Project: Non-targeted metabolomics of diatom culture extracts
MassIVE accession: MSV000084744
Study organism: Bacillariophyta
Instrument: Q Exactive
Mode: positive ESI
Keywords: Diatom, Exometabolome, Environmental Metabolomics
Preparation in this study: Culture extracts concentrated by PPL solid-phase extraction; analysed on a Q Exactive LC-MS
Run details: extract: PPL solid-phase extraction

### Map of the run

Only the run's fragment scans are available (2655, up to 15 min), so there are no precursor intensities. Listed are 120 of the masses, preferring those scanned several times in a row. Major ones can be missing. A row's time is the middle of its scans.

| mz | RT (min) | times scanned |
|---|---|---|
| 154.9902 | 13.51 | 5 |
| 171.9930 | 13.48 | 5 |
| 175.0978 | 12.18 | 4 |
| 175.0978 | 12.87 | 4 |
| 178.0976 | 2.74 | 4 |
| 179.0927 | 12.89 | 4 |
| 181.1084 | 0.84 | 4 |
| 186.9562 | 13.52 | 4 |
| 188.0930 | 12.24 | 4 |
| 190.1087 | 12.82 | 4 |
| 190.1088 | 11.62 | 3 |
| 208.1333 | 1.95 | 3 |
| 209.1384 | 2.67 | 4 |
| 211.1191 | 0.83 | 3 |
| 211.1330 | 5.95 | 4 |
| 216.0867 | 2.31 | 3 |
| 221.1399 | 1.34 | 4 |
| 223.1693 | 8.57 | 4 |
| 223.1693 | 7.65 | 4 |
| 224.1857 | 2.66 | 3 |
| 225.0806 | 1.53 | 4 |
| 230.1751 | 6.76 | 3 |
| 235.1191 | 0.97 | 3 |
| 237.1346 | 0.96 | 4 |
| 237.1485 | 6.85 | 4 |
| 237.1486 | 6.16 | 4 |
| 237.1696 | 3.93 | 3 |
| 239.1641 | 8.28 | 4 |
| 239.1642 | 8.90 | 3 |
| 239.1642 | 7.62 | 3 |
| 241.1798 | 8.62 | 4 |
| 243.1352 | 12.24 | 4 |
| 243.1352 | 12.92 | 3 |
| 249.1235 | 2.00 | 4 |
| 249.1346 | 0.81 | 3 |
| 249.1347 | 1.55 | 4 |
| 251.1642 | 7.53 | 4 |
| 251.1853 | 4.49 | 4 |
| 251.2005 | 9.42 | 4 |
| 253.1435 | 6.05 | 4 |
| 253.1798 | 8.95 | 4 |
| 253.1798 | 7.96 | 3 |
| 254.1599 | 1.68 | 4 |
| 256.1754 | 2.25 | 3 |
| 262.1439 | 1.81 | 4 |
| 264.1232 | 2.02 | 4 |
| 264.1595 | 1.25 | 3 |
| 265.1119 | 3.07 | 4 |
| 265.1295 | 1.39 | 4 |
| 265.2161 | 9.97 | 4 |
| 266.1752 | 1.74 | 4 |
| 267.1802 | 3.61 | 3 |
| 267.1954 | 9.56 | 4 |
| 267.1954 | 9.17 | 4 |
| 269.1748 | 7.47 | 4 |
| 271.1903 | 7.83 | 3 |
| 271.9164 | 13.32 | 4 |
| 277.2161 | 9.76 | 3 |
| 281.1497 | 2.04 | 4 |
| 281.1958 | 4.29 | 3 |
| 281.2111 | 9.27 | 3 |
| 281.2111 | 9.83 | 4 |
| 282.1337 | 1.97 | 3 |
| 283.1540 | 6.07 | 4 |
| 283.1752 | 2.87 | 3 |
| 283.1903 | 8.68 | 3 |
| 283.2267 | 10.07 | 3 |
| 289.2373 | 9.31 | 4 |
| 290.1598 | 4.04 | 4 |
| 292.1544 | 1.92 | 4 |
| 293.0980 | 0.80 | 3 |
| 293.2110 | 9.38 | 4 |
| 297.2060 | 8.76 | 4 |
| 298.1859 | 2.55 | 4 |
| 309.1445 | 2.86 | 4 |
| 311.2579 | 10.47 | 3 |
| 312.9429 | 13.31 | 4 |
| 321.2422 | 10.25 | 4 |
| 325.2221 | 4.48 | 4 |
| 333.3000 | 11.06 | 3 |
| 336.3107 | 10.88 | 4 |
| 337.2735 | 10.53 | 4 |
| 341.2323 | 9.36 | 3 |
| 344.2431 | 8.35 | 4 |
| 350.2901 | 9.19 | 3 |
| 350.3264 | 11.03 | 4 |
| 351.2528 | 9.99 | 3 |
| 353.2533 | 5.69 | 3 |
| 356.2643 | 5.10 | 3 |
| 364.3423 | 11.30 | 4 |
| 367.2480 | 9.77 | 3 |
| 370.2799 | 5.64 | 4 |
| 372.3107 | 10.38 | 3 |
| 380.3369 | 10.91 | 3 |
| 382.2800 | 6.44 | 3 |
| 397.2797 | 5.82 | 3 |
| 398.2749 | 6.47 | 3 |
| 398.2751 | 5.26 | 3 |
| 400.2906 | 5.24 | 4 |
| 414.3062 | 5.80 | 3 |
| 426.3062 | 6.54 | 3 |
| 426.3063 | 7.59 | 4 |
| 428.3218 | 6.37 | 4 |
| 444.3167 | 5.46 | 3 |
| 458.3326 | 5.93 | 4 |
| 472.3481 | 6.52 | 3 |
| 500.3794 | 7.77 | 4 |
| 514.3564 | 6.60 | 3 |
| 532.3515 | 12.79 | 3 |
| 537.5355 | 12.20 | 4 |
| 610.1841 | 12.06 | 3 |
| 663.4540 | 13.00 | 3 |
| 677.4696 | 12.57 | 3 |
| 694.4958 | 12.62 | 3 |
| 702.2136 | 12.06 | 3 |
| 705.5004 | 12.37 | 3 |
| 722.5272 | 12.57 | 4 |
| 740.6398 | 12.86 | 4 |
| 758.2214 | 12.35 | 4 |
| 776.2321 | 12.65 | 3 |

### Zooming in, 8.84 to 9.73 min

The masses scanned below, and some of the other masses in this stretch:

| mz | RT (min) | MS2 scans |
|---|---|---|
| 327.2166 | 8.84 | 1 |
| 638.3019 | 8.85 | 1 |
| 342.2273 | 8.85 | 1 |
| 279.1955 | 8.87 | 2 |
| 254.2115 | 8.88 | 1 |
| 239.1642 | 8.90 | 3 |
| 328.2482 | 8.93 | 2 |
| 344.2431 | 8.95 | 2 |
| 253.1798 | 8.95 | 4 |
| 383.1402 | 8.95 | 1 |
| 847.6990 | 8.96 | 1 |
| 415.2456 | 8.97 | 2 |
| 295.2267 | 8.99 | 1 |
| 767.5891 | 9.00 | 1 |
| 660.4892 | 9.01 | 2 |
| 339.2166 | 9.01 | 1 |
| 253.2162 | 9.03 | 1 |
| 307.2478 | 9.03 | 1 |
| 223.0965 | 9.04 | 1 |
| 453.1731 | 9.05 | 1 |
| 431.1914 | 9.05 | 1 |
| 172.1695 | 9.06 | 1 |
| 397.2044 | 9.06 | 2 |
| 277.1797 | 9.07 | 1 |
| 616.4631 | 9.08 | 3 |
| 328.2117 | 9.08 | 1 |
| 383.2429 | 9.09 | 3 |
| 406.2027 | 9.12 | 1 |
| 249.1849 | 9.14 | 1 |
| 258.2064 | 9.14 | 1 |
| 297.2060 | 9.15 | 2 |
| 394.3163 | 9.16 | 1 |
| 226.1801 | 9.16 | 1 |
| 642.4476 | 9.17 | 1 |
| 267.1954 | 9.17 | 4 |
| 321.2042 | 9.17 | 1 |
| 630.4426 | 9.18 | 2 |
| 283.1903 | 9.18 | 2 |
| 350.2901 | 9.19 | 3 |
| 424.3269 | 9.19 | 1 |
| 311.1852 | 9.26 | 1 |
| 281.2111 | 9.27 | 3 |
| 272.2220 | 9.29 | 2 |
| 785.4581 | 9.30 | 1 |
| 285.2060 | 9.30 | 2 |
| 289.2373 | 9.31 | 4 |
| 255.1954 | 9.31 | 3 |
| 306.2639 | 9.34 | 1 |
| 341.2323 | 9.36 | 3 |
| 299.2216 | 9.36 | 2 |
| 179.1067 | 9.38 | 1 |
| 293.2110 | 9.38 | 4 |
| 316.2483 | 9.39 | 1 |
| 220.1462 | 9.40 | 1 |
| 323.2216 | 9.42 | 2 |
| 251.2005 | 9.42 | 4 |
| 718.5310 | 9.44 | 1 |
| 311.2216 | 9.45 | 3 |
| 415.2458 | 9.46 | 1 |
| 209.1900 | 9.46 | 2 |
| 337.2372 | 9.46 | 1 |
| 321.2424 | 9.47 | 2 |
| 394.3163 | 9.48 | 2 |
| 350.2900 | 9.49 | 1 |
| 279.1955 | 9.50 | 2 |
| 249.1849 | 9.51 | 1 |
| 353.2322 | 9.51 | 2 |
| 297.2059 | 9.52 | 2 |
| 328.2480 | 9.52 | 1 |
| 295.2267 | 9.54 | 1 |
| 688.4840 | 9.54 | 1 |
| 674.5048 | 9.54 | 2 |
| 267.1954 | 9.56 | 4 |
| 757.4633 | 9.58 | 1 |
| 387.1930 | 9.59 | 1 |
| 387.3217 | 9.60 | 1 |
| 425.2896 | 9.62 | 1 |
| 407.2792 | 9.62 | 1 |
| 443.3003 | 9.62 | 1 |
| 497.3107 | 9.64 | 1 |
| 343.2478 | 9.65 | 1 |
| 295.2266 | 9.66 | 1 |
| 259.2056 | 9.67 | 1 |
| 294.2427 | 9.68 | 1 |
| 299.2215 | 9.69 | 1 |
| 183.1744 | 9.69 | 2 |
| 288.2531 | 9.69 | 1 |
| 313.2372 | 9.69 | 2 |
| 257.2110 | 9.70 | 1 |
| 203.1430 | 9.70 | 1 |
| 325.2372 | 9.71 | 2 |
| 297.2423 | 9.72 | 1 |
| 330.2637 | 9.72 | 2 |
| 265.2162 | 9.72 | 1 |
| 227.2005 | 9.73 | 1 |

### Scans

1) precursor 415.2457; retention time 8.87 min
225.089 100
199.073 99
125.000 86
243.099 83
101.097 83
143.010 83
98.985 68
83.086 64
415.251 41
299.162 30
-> Likely bis(2-butoxyethyl) 2-(3-hydroxybutoxy)ethyl phosphate, CCCCOCCOP(=O)(OCCOCCCC)OCCOCCC(C)O or a close isomer (C18H39O8P, [M+H]+). Confidence 0.78. Likely class: Organic phosphoric acids and derivatives.
Peak formulas, by exact mass:
83.086: C6H11+
98.985: H4O4P+
101.097: C6H13O+
125.000: C2H6O4P+
143.010: C2H8O5P+
199.073: C6H16O5P+
225.089: C8H18O5P+
243.099: C8H20O6P+
299.162: C12H28O6P+
415.251: C18H40O8P+ (precursor)

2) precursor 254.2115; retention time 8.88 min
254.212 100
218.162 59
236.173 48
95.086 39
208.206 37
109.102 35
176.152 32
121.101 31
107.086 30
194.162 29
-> The ion is C15H28NO2+. Confidence 0.98.
Peak formulas, by exact mass:
95.086: C7H11+
107.086: C8H11+
109.102: C8H13+
208.206: C14H26N+ loss of CH2O2
254.212: C15H28NO2+ (precursor)

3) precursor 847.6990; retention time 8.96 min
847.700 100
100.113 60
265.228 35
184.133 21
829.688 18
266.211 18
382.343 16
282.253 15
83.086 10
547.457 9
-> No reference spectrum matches. Formula: undetermined. Low-mass fragments fit 100.113 C6H14N+, 83.086 C6H11+.

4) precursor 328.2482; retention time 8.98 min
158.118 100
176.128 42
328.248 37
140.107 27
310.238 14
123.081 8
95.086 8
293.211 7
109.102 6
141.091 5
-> Likely CC(C)CC1NC(=O)CCCCCCCC(C)OC(=O)CC1O or a close isomer (C18H33NO4, [M+H]+). Confidence 0.74.
Peak formulas, by exact mass:
95.086: C7H11+
109.102: C8H13+
140.107: C8H14NO+
141.091: C8H13O2+
158.118: C8H16NO2+
176.128: C8H18NO3+
293.211: C18H29O3+ loss of H2O + NH3
310.238: C18H32NO3+ loss of H2O
328.248: C18H34NO4+ (precursor)
Ranked candidates for C18H33NO4 [M+H]+:
CC(C)CC1NC(=O)CCCCCCCC(C)OC(=O)CC1O, p=0.31
something else, p=0.69

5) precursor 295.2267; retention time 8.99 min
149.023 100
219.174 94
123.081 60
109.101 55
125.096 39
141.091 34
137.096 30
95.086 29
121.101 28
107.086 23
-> The ion is C18H31O3+. Confidence 1.00.
Peak formulas, by exact mass:
95.086: C7H11+
107.086: C8H11+
109.101: C8H13+
125.096: C8H13O+
137.096: C9H13O+
141.091: C8H13O2+
219.174: C15H23O+ loss of C3H8O2

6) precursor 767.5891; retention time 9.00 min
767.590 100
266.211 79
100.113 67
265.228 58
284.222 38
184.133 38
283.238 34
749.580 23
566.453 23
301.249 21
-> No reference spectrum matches. Formula: undetermined. Losses from the precursor: H2O to 749.580. Low-mass fragments fit 100.113 C6H14N+.

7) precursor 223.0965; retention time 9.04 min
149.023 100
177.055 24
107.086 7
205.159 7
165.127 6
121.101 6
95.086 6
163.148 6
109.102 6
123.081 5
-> [M+H]+ of C12H14O4; a weak lead is Monobutyl phthalate, CCCCOC(=O)c1ccccc1C(=O)O or something close to it. Confidence 0.61. Likely class: Benzene and substituted derivatives.
Peak formulas, by exact mass:
95.086: C7H11+
107.086: C8H11+
109.102: C8H13+
149.023: C8H5O3+ loss of C4H10O
177.055: C10H9O3+ loss of C2H6O
Ranked candidates for C12H14O4 [M+H]+:
Monobutyl phthalate, CCCCOC(=O)c1ccccc1C(=O)O, p=0.35
Diethyl phthalate, CCOC(=O)c1ccccc1C(=O)OCC, p=0.11
something else, p=0.54

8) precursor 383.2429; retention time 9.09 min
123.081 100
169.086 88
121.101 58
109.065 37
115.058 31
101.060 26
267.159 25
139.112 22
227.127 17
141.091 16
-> Ion C21H35O6+, likely [M+H]+ of C21H34O6; structure open. Confidence 0.85.
Peak formulas, by exact mass:
101.060: C5H9O2+
109.065: C7H9O+
139.112: C9H15O+
141.091: C8H13O2+
169.086: C9H13O3+
227.127: C12H19O4+
267.159: C15H23O4+

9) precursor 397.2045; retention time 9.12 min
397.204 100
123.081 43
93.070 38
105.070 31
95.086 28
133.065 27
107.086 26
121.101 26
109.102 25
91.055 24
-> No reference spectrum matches. Candidate ion formulas, none certain: C21H33O5S+ 0.89. The first would be C21H32O5S as [M+H]+. If C21H33O5S+: peaks explained: 133.065 C9H9O+, 109.102 C8H13+, 107.086 C8H11+, 105.070 C8H9+, 95.086 C7H11+, 93.070 C7H9+, 91.055 C7H7+.

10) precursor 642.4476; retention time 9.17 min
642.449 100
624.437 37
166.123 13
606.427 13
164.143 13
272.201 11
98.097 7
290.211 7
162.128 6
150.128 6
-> Tentative composition C37H60N3O6+. Confidence 0.54.
Peak formulas, by exact mass:
98.097: C6H12N+
150.128: C10H16N+
162.128: C11H16N+
164.143: C11H18N+
166.123: C10H16NO+
272.201: C18H26NO+
290.211: C18H28NO2+
606.427: C37H56N3O4+ loss of 2 H2O
624.437: C37H58N3O5+ loss of H2O
642.449: C37H60N3O6+ (precursor)

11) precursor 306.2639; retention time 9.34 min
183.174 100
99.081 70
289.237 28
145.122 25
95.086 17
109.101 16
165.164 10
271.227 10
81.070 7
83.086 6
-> Ion C16H36NO4+, likely [M+NH4]+ of C16H32O4; structure open. Confidence 0.93.
Peak formulas, by exact mass:
81.070: C6H9+
83.086: C6H11+
95.086: C7H11+
99.081: C6H11O+
109.101: C8H13+
145.122: C8H17O2+
165.164: C12H21+
271.227: C16H31O3+ loss of H2O + NH3
289.237: C16H33O4+ loss of NH3

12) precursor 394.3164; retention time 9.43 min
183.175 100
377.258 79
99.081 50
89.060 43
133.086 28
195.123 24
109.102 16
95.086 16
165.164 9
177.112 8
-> Ion C20H44NO6+, likely [M+NH4]+ of C20H40O6; structure open. A better scan would help confirm this. Confidence 0.90.
Peak formulas, by exact mass:
89.060: C4H9O2+
95.086: C7H11+
99.081: C6H11O+
109.102: C8H13+
133.086: C6H13O3+
165.164: C12H21+
177.112: C8H17O4+
183.175: C12H23O+
195.123: C8H19O5+

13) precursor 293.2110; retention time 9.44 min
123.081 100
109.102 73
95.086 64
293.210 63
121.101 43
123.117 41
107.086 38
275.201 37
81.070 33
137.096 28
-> The ion is C18H29O3+. Confidence 1.00.
Peak formulas, by exact mass:
81.070: C6H9+
95.086: C7H11+
107.086: C8H11+
109.102: C8H13+
123.117: C9H15+
137.096: C9H13O+
275.201: C18H27O2+ loss of H2O
293.210: C18H29O3+ (precursor)

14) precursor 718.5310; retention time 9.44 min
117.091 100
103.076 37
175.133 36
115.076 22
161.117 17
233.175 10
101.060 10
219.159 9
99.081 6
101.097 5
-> Ion C35H76NO13+, likely [M+NH4]+ of C35H72O13; structure open. Confidence 0.90.
Peak formulas, by exact mass:
99.081: C6H11O+
101.060: C5H9O2+
101.097: C6H13O+
103.076: C5H11O2+
115.076: C6H11O2+
117.091: C6H13O2+
161.117: C8H17O3+
175.133: C9H19O3+
219.159: C11H23O4+
233.175: C12H25O4+
Ranked candidates for C35H72O13 [M+NH4]+:
CC(O)COC(C)COC(C)COC(C)COC(C)COC(C)COC(C)COC(C)COC(C)COC(C)COC(C)COCCO (in silico), p=0.13
CC(CO)OCC(C)OCC(C)OCC(C)OCC(C)OCC(C)OCC(C)OCC(C)OCC(C)OCC(C)OCC(C)OCCO (in silico), p=0.05
something else, p=0.82

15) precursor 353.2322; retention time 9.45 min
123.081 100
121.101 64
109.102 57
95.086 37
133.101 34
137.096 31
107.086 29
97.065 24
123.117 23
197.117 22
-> The ion is C20H33O5+. Confidence 1.00.
Peak formulas, by exact mass:
95.086: C7H11+
97.065: C6H9O+
107.086: C8H11+
109.102: C8H13+
123.117: C9H15+
133.101: C10H13+
137.096: C9H13O+
197.117: C11H17O3+

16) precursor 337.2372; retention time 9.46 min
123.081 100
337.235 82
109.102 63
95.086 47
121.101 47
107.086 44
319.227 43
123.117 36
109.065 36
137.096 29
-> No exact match. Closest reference: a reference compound, CC1=C(CCC(C)CC(=O)O)C2(C)CCCC(C)(C)C2C(=O)C1 ([M+H]+ 321.2424), shifted by +15.9949 (+O). So [M+H]+ of C20H32O4. Likely change: an extra oxygen (hydroxylated or oxidized form). The formula is firmer than the structure.
Peak formulas, by exact mass:
95.086: C7H11+
107.086: C8H11+
109.065: C7H9O+
109.102: C8H13+
123.117: C9H15+
137.096: C9H13O+
319.227: C20H31O3+ loss of H2O
337.235: C20H33O4+ (precursor)

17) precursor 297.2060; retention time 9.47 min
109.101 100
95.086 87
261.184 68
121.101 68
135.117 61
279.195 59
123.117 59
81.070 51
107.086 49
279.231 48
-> The ion is C17H29O4+. Confidence 0.99.
Peak formulas, by exact mass:
81.070: C6H9+
95.086: C7H11+
107.086: C8H11+
109.101: C8H13+
123.117: C9H15+
135.117: C10H15+

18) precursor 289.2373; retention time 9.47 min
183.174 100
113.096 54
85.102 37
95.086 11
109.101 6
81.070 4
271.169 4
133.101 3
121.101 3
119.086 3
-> Comes out with scan 11, and the two masses fit one molecule, C16H32O4, as [M+NH4]+ there and [M+H]+ here. That would make the ion C16H33O4+.
Peak formulas, by exact mass:
81.070: C6H9+
85.102: C6H13+
95.086: C7H11+
109.101: C8H13+
113.096: C7H13O+
183.174: C12H23O+

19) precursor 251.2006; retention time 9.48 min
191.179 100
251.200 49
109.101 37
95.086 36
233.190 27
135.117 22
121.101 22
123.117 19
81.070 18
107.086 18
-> The ion is C16H27O2+. Confidence 1.00.
Peak formulas, by exact mass:
81.070: C6H9+
95.086: C7H11+
107.086: C8H11+
109.101: C8H13+
123.117: C9H15+
135.117: C10H15+
191.179: C14H23+ loss of C2H4O2
233.190: C16H25O+ loss of H2O
251.200: C16H27O2+ (precursor)

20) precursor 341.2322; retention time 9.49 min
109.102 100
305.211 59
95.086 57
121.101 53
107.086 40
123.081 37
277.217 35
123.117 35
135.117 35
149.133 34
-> The ion is C19H33O5+. Confidence 0.99.
Peak formulas, by exact mass:
95.086: C7H11+
107.086: C8H11+
109.102: C8H13+
123.117: C9H15+
135.117: C10H15+
149.133: C11H17+
277.217: C18H29O2+ loss of CH2O2 + H2O
305.211: C19H29O3+ loss of 2 H2O

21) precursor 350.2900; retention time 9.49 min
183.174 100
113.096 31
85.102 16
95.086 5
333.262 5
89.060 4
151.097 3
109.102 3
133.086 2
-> Ion C18H40NO5+, likely [M+NH4]+ of C18H36O5; structure open. Confidence 0.99. Likely class: Organooxygen compounds.
Peak formulas, by exact mass:
85.102: C6H13+
95.086: C7H11+
113.096: C7H13O+
183.174: C12H23O+

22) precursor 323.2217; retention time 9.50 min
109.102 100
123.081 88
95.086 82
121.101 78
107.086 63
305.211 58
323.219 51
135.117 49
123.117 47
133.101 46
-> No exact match. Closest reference: 6-Oxocativic acid, CC1=CC(=O)C2C(C)(C)CCCC2(C)C1CCC(C)CC(=O)O ([M+H]+ 321.2424), shifted by +1.9793 (+O -CH2). So [M+H]+ of C19H30O4. The link is tentative.
Peak formulas, by exact mass:
95.086: C7H11+
107.086: C8H11+
109.102: C8H13+
123.117: C9H15+
133.101: C10H13+
135.117: C10H15+
323.219: C19H31O4+ (precursor)

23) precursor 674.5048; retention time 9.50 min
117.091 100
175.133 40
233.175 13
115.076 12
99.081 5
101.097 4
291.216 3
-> Likely PPG (11), CC(O)COC(C)COC(C)COC(C)COC(C)COC(C)COC(C)COC(C)COC(C)COC(C)COC(C)CO (C33H68O12, [M+NH4]+). Confidence 0.71. Likely class: Organooxygen compounds.
Peak formulas, by exact mass:
99.081: C6H11O+
115.076: C6H11O2+
117.091: C6H13O2+
175.133: C9H19O3+
233.175: C12H25O4+
Ranked candidates for C33H68O12 [M+NH4]+:
PPG (11), CC(O)COC(C)COC(C)COC(C)COC(C)COC(C)COC(C)COC(C)COC(C)COC(C)COC(C)CO, p=0.71
something else, p=0.29

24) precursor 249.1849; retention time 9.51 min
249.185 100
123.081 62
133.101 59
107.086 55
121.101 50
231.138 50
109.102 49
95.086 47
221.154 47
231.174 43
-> The ion is C16H25O2+. Confidence 1.00.
Peak formulas, by exact mass:
95.086: C7H11+
107.086: C8H11+
109.102: C8H13+
133.101: C10H13+
221.154: C14H21O2+ loss of C2H4
231.174: C16H23O+ loss of H2O
249.185: C16H25O2+ (precursor)

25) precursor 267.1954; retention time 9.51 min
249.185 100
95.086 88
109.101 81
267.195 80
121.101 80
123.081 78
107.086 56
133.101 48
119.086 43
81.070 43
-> The ion is C16H27O3+. Confidence 0.97.
Peak formulas, by exact mass:
81.070: C6H9+
95.086: C7H11+
107.086: C8H11+
109.101: C8H13+
119.086: C9H11+
133.101: C10H13+
249.185: C16H25O2+ loss of H2O
267.195: C16H27O3+ (precursor)

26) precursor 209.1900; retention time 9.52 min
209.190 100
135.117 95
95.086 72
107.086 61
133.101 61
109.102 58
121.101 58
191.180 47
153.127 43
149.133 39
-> The ion is C14H25O+. Confidence 1.00.
Peak formulas, by exact mass:
95.086: C7H11+
107.086: C8H11+
109.102: C8H13+
135.117: C10H15+ loss of C4H10O
149.133: C11H17+ loss of C3H8O
153.127: C10H17O+ loss of C4H8
191.180: C14H23+ loss of H2O
209.190: C14H25O+ (precursor)

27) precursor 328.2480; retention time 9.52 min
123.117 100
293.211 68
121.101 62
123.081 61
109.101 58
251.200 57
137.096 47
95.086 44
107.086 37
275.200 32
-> Ion C18H34NO4+, likely [M+NH4]+ of C18H30O4; structure open. Confidence 0.95.
Peak formulas, by exact mass:
95.086: C7H11+
107.086: C8H11+
109.101: C8H13+
123.117: C9H15+
137.096: C9H13O+
251.200: C16H27O2+ loss of C2H7NO2
275.200: C18H27O2+ loss of 2 H2O + NH3

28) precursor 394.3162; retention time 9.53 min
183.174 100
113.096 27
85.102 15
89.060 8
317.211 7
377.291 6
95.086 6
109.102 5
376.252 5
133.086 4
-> Ion C20H44NO6+, likely [M+NH4]+ of C20H40O6; structure open. Confidence 1.00.
Peak formulas, by exact mass:
85.102: C6H13+
89.060: C4H9O2+
95.086: C7H11+
109.102: C8H13+
113.096: C7H13O+
133.086: C6H13O3+
183.174: C12H23O+
377.291: C20H41O6+ loss of NH3

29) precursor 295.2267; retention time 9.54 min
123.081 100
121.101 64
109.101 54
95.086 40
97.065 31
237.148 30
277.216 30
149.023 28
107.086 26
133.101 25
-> The ion is C18H31O3+. Confidence 1.00.
Peak formulas, by exact mass:
95.086: C7H11+
97.065: C6H9O+
107.086: C8H11+
109.101: C8H13+
133.101: C10H13+
237.148: C14H21O3+ loss of C4H10

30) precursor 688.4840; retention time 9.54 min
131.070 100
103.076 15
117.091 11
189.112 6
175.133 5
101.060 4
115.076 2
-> Ion C33H70NO13+, likely [M+NH4]+ of C33H66O13; structure open. Confidence 0.98.
Peak formulas, by exact mass:
101.060: C5H9O2+
103.076: C5H11O2+
117.091: C6H13O2+
131.070: C6H11O3+
175.133: C9H19O3+
189.112: C9H17O4+
Ranked candidates for C33H66O13 [M+NH4]+:
CC(O)COC(C)COC(C)COC(C)COC(C)COC(C)COC(C)COC(C)COC(C)COC(C)COC(C)C(=O)O (in silico), p=0.12
CC(O)COC(C)COC(C)COC(C)COC(C)COC(C)COC(C)COC(C)COC(C)COC(C)COCCC(=O)O, p=0.06
something else, p=0.82

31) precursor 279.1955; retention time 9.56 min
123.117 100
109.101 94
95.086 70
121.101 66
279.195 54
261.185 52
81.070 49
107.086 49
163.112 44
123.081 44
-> The ion is C17H27O3+. Confidence 1.00.
Peak formulas, by exact mass:
81.070: C6H9+
95.086: C7H11+
107.086: C8H11+
109.101: C8H13+
123.117: C9H15+
163.112: C11H15O+
261.185: C17H25O2+ loss of H2O
279.195: C17H27O3+ (precursor)

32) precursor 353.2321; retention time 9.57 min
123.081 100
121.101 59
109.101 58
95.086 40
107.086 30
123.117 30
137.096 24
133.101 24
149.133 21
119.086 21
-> Ion C20H33O5+, likely [M+H]+ of C20H32O5; structure open. Confidence 0.75.
Peak formulas, by exact mass:
95.086: C7H11+
107.086: C8H11+
109.101: C8H13+
119.086: C9H11+
123.117: C9H15+
133.101: C10H13+
137.096: C9H13O+
149.133: C11H17+

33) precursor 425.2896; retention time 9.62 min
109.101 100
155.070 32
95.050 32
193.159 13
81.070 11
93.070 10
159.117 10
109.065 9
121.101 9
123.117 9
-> The ion is C24H41O6+. Confidence 1.00.
Peak formulas, by exact mass:
81.070: C6H9+
93.070: C7H9+
95.050: C6H7O+
109.065: C7H9O+
109.101: C8H13+
123.117: C9H15+
155.070: C8H11O3+
159.117: C12H15+
193.159: C13H21O+

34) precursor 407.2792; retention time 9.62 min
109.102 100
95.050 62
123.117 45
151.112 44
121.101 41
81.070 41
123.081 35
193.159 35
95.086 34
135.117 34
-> The ion is C24H39O5+. Confidence 1.00.
Peak formulas, by exact mass:
81.070: C6H9+
95.050: C6H7O+
95.086: C7H11+
109.102: C8H13+
123.117: C9H15+
135.117: C10H15+
151.112: C10H15O+
193.159: C13H21O+

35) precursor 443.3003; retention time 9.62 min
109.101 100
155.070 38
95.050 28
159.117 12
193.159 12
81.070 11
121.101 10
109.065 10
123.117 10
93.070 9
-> Tentative composition C24H43O7+. Confidence 0.79.
Peak formulas, by exact mass:
81.070: C6H9+
93.070: C7H9+
95.050: C6H7O+
109.065: C7H9O+
109.101: C8H13+
123.117: C9H15+
155.070: C8H11O3+
159.117: C12H15+
193.159: C13H21O+

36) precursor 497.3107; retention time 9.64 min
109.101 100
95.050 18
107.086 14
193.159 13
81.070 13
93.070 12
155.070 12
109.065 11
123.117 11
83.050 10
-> The ion is C27H45O8+. Confidence 0.98.
Peak formulas, by exact mass:
81.070: C6H9+
83.050: C5H7O+
93.070: C7H9+
95.050: C6H7O+
107.086: C8H11+
109.065: C7H9O+
109.101: C8H13+
123.117: C9H15+
155.070: C8H11O3+
193.159: C13H21O+

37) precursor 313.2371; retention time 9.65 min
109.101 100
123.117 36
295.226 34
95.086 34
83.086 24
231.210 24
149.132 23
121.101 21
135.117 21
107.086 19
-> The ion is C18H33O4+. Confidence 1.00.
Peak formulas, by exact mass:
83.086: C6H11+
95.086: C7H11+
107.086: C8H11+
109.101: C8H13+
123.117: C9H15+
135.117: C10H15+
149.132: C11H17+
231.210: C17H27+

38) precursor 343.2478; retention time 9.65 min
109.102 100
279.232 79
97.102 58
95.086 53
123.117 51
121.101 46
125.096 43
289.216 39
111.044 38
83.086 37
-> Ion C19H35O5+, likely [M+H]+ of C19H34O5; structure open. Confidence 0.87.
Peak formulas, by exact mass:
83.086: C6H11+
95.086: C7H11+
97.102: C7H13+
109.102: C8H13+
111.044: C6H7O2+
123.117: C9H15+
125.096: C8H13O+
279.232: C18H31O2+ loss of CH2O2 + H2O
289.216: C19H29O2+ loss of 3 H2O
Ranked candidates for C19H34O5 [M+H]+:
2,2,14,14-tetramethyl-8-oxopentadecanedioic acid, CC(C)(CCCCCC(=O)CCCCCC(C)(C)C(=O)O)C(=O)O, p=0.14
something else, p=0.86

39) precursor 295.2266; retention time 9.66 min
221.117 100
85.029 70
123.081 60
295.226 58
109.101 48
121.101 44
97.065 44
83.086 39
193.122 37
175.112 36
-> The ion is C18H31O3+. A better scan would help confirm this. Confidence 0.98.
Peak formulas, by exact mass:
83.086: C6H11+
85.029: C4H5O2+
97.065: C6H9O+
109.101: C8H13+
193.122: C12H17O2+
295.226: C18H31O3+ (precursor)

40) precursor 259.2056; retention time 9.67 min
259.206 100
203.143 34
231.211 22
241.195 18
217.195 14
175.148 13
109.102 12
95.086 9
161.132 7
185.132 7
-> The ion is C18H27O+. Confidence 1.00.
Peak formulas, by exact mass:
95.086: C7H11+
109.102: C8H13+
161.132: C12H17+ loss of C6H10O
175.148: C13H19+ loss of C5H8O
185.132: C14H17+ loss of C4H10O
203.143: C14H19O+ loss of C4H8
217.195: C16H25+ loss of C2H2O
231.211: C17H27+ loss of CO
241.195: C18H25+ loss of H2O
259.206: C18H27O+ (precursor)

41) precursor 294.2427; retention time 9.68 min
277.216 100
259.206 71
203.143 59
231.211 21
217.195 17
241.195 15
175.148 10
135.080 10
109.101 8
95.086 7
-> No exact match. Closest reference: 5-(1,2,4a,5-tetramethyl-7-oxo-3,4,8,8a-tetrahydro-2H-naphthalen-1-yl)-3-methylpentanoic acid, CC1=CC(=O)CC2C1(C)CCC(C)C2(C)CCC(C)CC(=O)O ([M+NH4]+ 338.2690), shifted by -44.0262 (-C2H4O). That gives C18H28O2 ([M+NH4]+). The formula is firmer than the structure.
Peak formulas, by exact mass:
95.086: C7H11+
109.101: C8H13+
135.080: C9H11O+
175.148: C13H19+
231.211: C17H27+ loss of CH5NO2
241.195: C18H25+ loss of 2 H2O + NH3
259.206: C18H27O+ loss of H2O + NH3
277.216: C18H29O2+ loss of NH3

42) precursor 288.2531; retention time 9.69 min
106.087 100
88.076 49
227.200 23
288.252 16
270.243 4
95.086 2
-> Lauryl diethanolamide, CCCCCCCCCCCC(=O)N(CCO)CCO or a close isomer (C16H33NO3, [M+H]+). Confidence 0.99. Likely class: Fatty Acyls.
Peak formulas, by exact mass:
88.076: C4H10NO+
106.087: C4H12NO2+
227.200: C14H27O2+ loss of C2H7NO
288.252: C16H34NO3+ (precursor)
Ranked candidates for C16H33NO3 [M+H]+:
Lauryl diethanolamide, CCCCCCCCCCCC(=O)N(CCO)CCO, p=0.16
something else, p=0.84

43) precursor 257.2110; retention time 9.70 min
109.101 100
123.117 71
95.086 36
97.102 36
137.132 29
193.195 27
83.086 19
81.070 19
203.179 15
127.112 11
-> Level 3: related to the [M+H-H2O]+ ion of Brassylic acid, O=C(O)CCCCCCCCCCCC(=O)O, with +C2H6 (+30.0470 Da). That gives C15H29O3+. The link is tentative.
Peak formulas, by exact mass:
81.070: C6H9+
83.086: C6H11+
95.086: C7H11+
97.102: C7H13+
109.101: C8H13+
123.117: C9H15+
127.112: C8H15O+
137.132: C10H17+
193.195: C14H25+ loss of CH2O2 + H2O
203.179: C15H23+ loss of 3 H2O

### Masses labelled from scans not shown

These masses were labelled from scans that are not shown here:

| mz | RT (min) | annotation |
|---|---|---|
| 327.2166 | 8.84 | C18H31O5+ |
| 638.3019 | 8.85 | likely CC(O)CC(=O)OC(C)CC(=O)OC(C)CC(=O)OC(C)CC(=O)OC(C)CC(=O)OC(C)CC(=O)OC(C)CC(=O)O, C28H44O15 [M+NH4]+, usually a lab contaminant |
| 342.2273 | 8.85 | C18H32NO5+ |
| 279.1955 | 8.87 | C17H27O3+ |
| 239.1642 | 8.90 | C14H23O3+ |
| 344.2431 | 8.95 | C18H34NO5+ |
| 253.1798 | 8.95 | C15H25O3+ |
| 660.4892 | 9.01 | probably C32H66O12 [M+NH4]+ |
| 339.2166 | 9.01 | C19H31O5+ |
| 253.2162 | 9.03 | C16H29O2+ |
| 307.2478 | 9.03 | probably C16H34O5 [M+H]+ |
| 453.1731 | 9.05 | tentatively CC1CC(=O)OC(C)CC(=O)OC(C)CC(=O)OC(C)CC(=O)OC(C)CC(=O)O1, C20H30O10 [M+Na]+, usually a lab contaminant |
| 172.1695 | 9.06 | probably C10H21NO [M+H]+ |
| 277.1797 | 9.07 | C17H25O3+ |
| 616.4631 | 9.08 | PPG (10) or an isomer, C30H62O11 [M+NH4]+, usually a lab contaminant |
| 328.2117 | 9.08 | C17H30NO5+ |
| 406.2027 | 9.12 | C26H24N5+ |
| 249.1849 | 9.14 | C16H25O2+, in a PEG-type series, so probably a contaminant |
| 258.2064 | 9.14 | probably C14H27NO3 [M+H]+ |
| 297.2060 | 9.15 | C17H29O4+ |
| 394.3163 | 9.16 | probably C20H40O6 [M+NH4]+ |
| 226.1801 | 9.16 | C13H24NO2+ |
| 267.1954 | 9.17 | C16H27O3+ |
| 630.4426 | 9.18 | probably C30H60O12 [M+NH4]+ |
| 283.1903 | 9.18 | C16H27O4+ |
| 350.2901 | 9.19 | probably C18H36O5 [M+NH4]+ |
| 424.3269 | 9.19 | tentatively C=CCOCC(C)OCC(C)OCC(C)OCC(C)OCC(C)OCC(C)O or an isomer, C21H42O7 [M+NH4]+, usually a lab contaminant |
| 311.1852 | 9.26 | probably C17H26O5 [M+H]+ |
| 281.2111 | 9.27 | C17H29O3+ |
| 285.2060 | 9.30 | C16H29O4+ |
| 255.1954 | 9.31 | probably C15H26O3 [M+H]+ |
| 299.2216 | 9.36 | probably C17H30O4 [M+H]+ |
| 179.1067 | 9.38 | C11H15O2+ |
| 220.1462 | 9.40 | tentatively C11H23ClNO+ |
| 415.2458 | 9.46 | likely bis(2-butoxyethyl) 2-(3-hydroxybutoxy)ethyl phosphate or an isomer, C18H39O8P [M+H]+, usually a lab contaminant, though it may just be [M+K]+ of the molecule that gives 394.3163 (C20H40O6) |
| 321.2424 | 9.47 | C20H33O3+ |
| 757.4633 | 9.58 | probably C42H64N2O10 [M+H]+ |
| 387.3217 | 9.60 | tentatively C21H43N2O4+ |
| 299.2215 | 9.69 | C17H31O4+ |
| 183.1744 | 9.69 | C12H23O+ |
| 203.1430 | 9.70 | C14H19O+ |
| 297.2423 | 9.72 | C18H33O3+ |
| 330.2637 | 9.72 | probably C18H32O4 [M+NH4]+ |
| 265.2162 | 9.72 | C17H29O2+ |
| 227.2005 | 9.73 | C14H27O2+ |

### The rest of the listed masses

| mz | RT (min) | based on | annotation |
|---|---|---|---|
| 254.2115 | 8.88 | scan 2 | C15H28NO2+ |
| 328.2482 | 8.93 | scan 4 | likely CC(C)CC1NC(=O)CCCCCCCC(C)OC(=O)CC1O or an isomer, C18H33NO4 [M+H]+ |
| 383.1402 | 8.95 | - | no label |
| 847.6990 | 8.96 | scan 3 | no label |
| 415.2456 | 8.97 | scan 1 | likely bis(2-butoxyethyl) 2-(3-hydroxybutoxy)ethyl phosphate or an isomer, C18H39O8P [M+H]+, usually a lab contaminant |
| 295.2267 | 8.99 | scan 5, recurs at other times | C18H31O3+ (perhaps background, or a peak's tail) |
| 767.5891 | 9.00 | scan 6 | no label |
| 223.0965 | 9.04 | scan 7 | tentatively Monobutyl phthalate or an isomer, C12H14O4 [M+H]+, usually a lab contaminant |
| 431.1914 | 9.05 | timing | probably [M+H]+ of the molecule that gives 453.1731 (C20H30O10), usually a lab contaminant |
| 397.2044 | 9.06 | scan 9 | no label |
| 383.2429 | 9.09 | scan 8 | probably C21H34O6 [M+H]+ |
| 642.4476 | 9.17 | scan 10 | tentatively C37H60N3O6+ |
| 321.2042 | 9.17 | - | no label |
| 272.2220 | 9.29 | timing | probably [M+NH4]+ of the molecule that gives 255.1954 (C15H26O3) |
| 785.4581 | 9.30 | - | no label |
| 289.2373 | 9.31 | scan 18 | probably C16H32O4 [M+H]+ |
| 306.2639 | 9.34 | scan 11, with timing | probably [M+NH4]+ of the molecule that gives 289.2373 (C16H32O4) |
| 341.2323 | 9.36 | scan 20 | C19H33O5+ |
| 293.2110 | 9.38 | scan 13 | C18H29O3+, in a PEG-type series, so probably a contaminant |
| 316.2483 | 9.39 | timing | probably [M+NH4]+ of the molecule that gives 299.2216 (C17H30O4) |
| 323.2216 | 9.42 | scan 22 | probably C19H30O4 [M+H]+ |
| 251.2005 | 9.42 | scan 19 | C16H27O2+ |
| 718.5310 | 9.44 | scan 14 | probably C35H72O13 [M+NH4]+ |
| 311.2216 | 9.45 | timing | probably [M+H]+ of the molecule that gives 328.2480 (C18H30O4) |
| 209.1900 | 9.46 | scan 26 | C14H25O+ |
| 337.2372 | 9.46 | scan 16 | probably C20H32O4 [M+H]+, in a PEG-type series, so probably a contaminant |
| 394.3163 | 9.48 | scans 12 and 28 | probably C20H40O6 [M+NH4]+ |
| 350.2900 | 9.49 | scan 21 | probably C18H36O5 [M+NH4]+ |
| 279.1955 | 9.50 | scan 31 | C17H27O3+ |
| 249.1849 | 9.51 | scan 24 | C16H25O2+, in a PEG-type series, so probably a contaminant |
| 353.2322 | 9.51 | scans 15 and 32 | probably C20H32O5 [M+H]+ |
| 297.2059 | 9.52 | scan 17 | C17H29O4+ |
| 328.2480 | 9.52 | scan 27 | probably C18H30O4 [M+NH4]+ |
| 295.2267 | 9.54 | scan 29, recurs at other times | C18H31O3+ (perhaps background, or a peak's tail) |
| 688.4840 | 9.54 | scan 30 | probably C33H66O13 [M+NH4]+ |
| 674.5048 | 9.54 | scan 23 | likely PPG (11), C33H68O12 [M+NH4]+, usually a lab contaminant |
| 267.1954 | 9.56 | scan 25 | C16H27O3+ |
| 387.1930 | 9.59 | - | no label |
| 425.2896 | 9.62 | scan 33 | C24H41O6+, in a PEG-type series, so probably a contaminant |
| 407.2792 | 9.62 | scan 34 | C24H39O5+ |
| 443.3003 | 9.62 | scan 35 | tentatively C24H43O7+ |
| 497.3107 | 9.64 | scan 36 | C27H45O8+ |
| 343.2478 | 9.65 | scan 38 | probably C19H34O5 [M+H]+ |
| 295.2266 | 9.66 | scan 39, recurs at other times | probably C18H31O3+ (perhaps background, or a peak's tail) |
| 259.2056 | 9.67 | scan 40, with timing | probably [M+H-H2O]+ of the molecule that gives 294.2427 (C18H28O2) |
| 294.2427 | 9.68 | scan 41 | probably C18H28O2 [M+NH4]+ |
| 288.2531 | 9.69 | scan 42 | Lauryl diethanolamide or an isomer, C16H33NO3 [M+H]+, usually a lab contaminant |
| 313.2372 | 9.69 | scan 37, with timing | probably [M+H]+ of the molecule that gives 330.2637 (C18H32O4) |
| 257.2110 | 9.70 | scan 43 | C15H29O3+ |
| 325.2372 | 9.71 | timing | probably [M+H-H2O]+ of the molecule that gives 343.2478 (C19H34O5) |

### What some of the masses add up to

- At 9.05 min, 2 masses probably come from one molecule, tentatively CC1CC(=O)OC(C)CC(=O)OC(C)CC(=O)OC(C)CC(=O)OC(C)CC(=O)O1 (C20H30O10), usually a lab contaminant: 453.1731 [M+Na]+ and 431.1914 [M+H]+.
- At 9.31 min, 2 masses probably come from one molecule, C16H32O4: 289.2373 [M+H]+ and 306.2639 [M+NH4]+.
- At 9.31 min, 2 masses probably come from one molecule, C15H26O3: 255.1954 [M+H]+ and 272.2220 [M+NH4]+.
- At 9.36 min, 2 masses probably come from one molecule, C17H30O4: 299.2216 [M+H]+ and 316.2483 [M+NH4]+.
- At 9.52 min, 2 masses probably come from one molecule, C18H30O4: 328.2480 [M+NH4]+ and 311.2216 [M+H]+.
- At 9.65 min, 2 masses probably come from one molecule, C19H34O5: 343.2478 [M+H]+ and 325.2372 [M+H-H2O]+.
- At 9.68 min, 2 masses probably come from one molecule, C18H28O2: 294.2427 [M+NH4]+ and 259.2056 [M+H-H2O]+.
- At 9.72 min, 2 masses probably come from one molecule, C18H32O4: 330.2637 [M+NH4]+ and 313.2372 [M+H]+.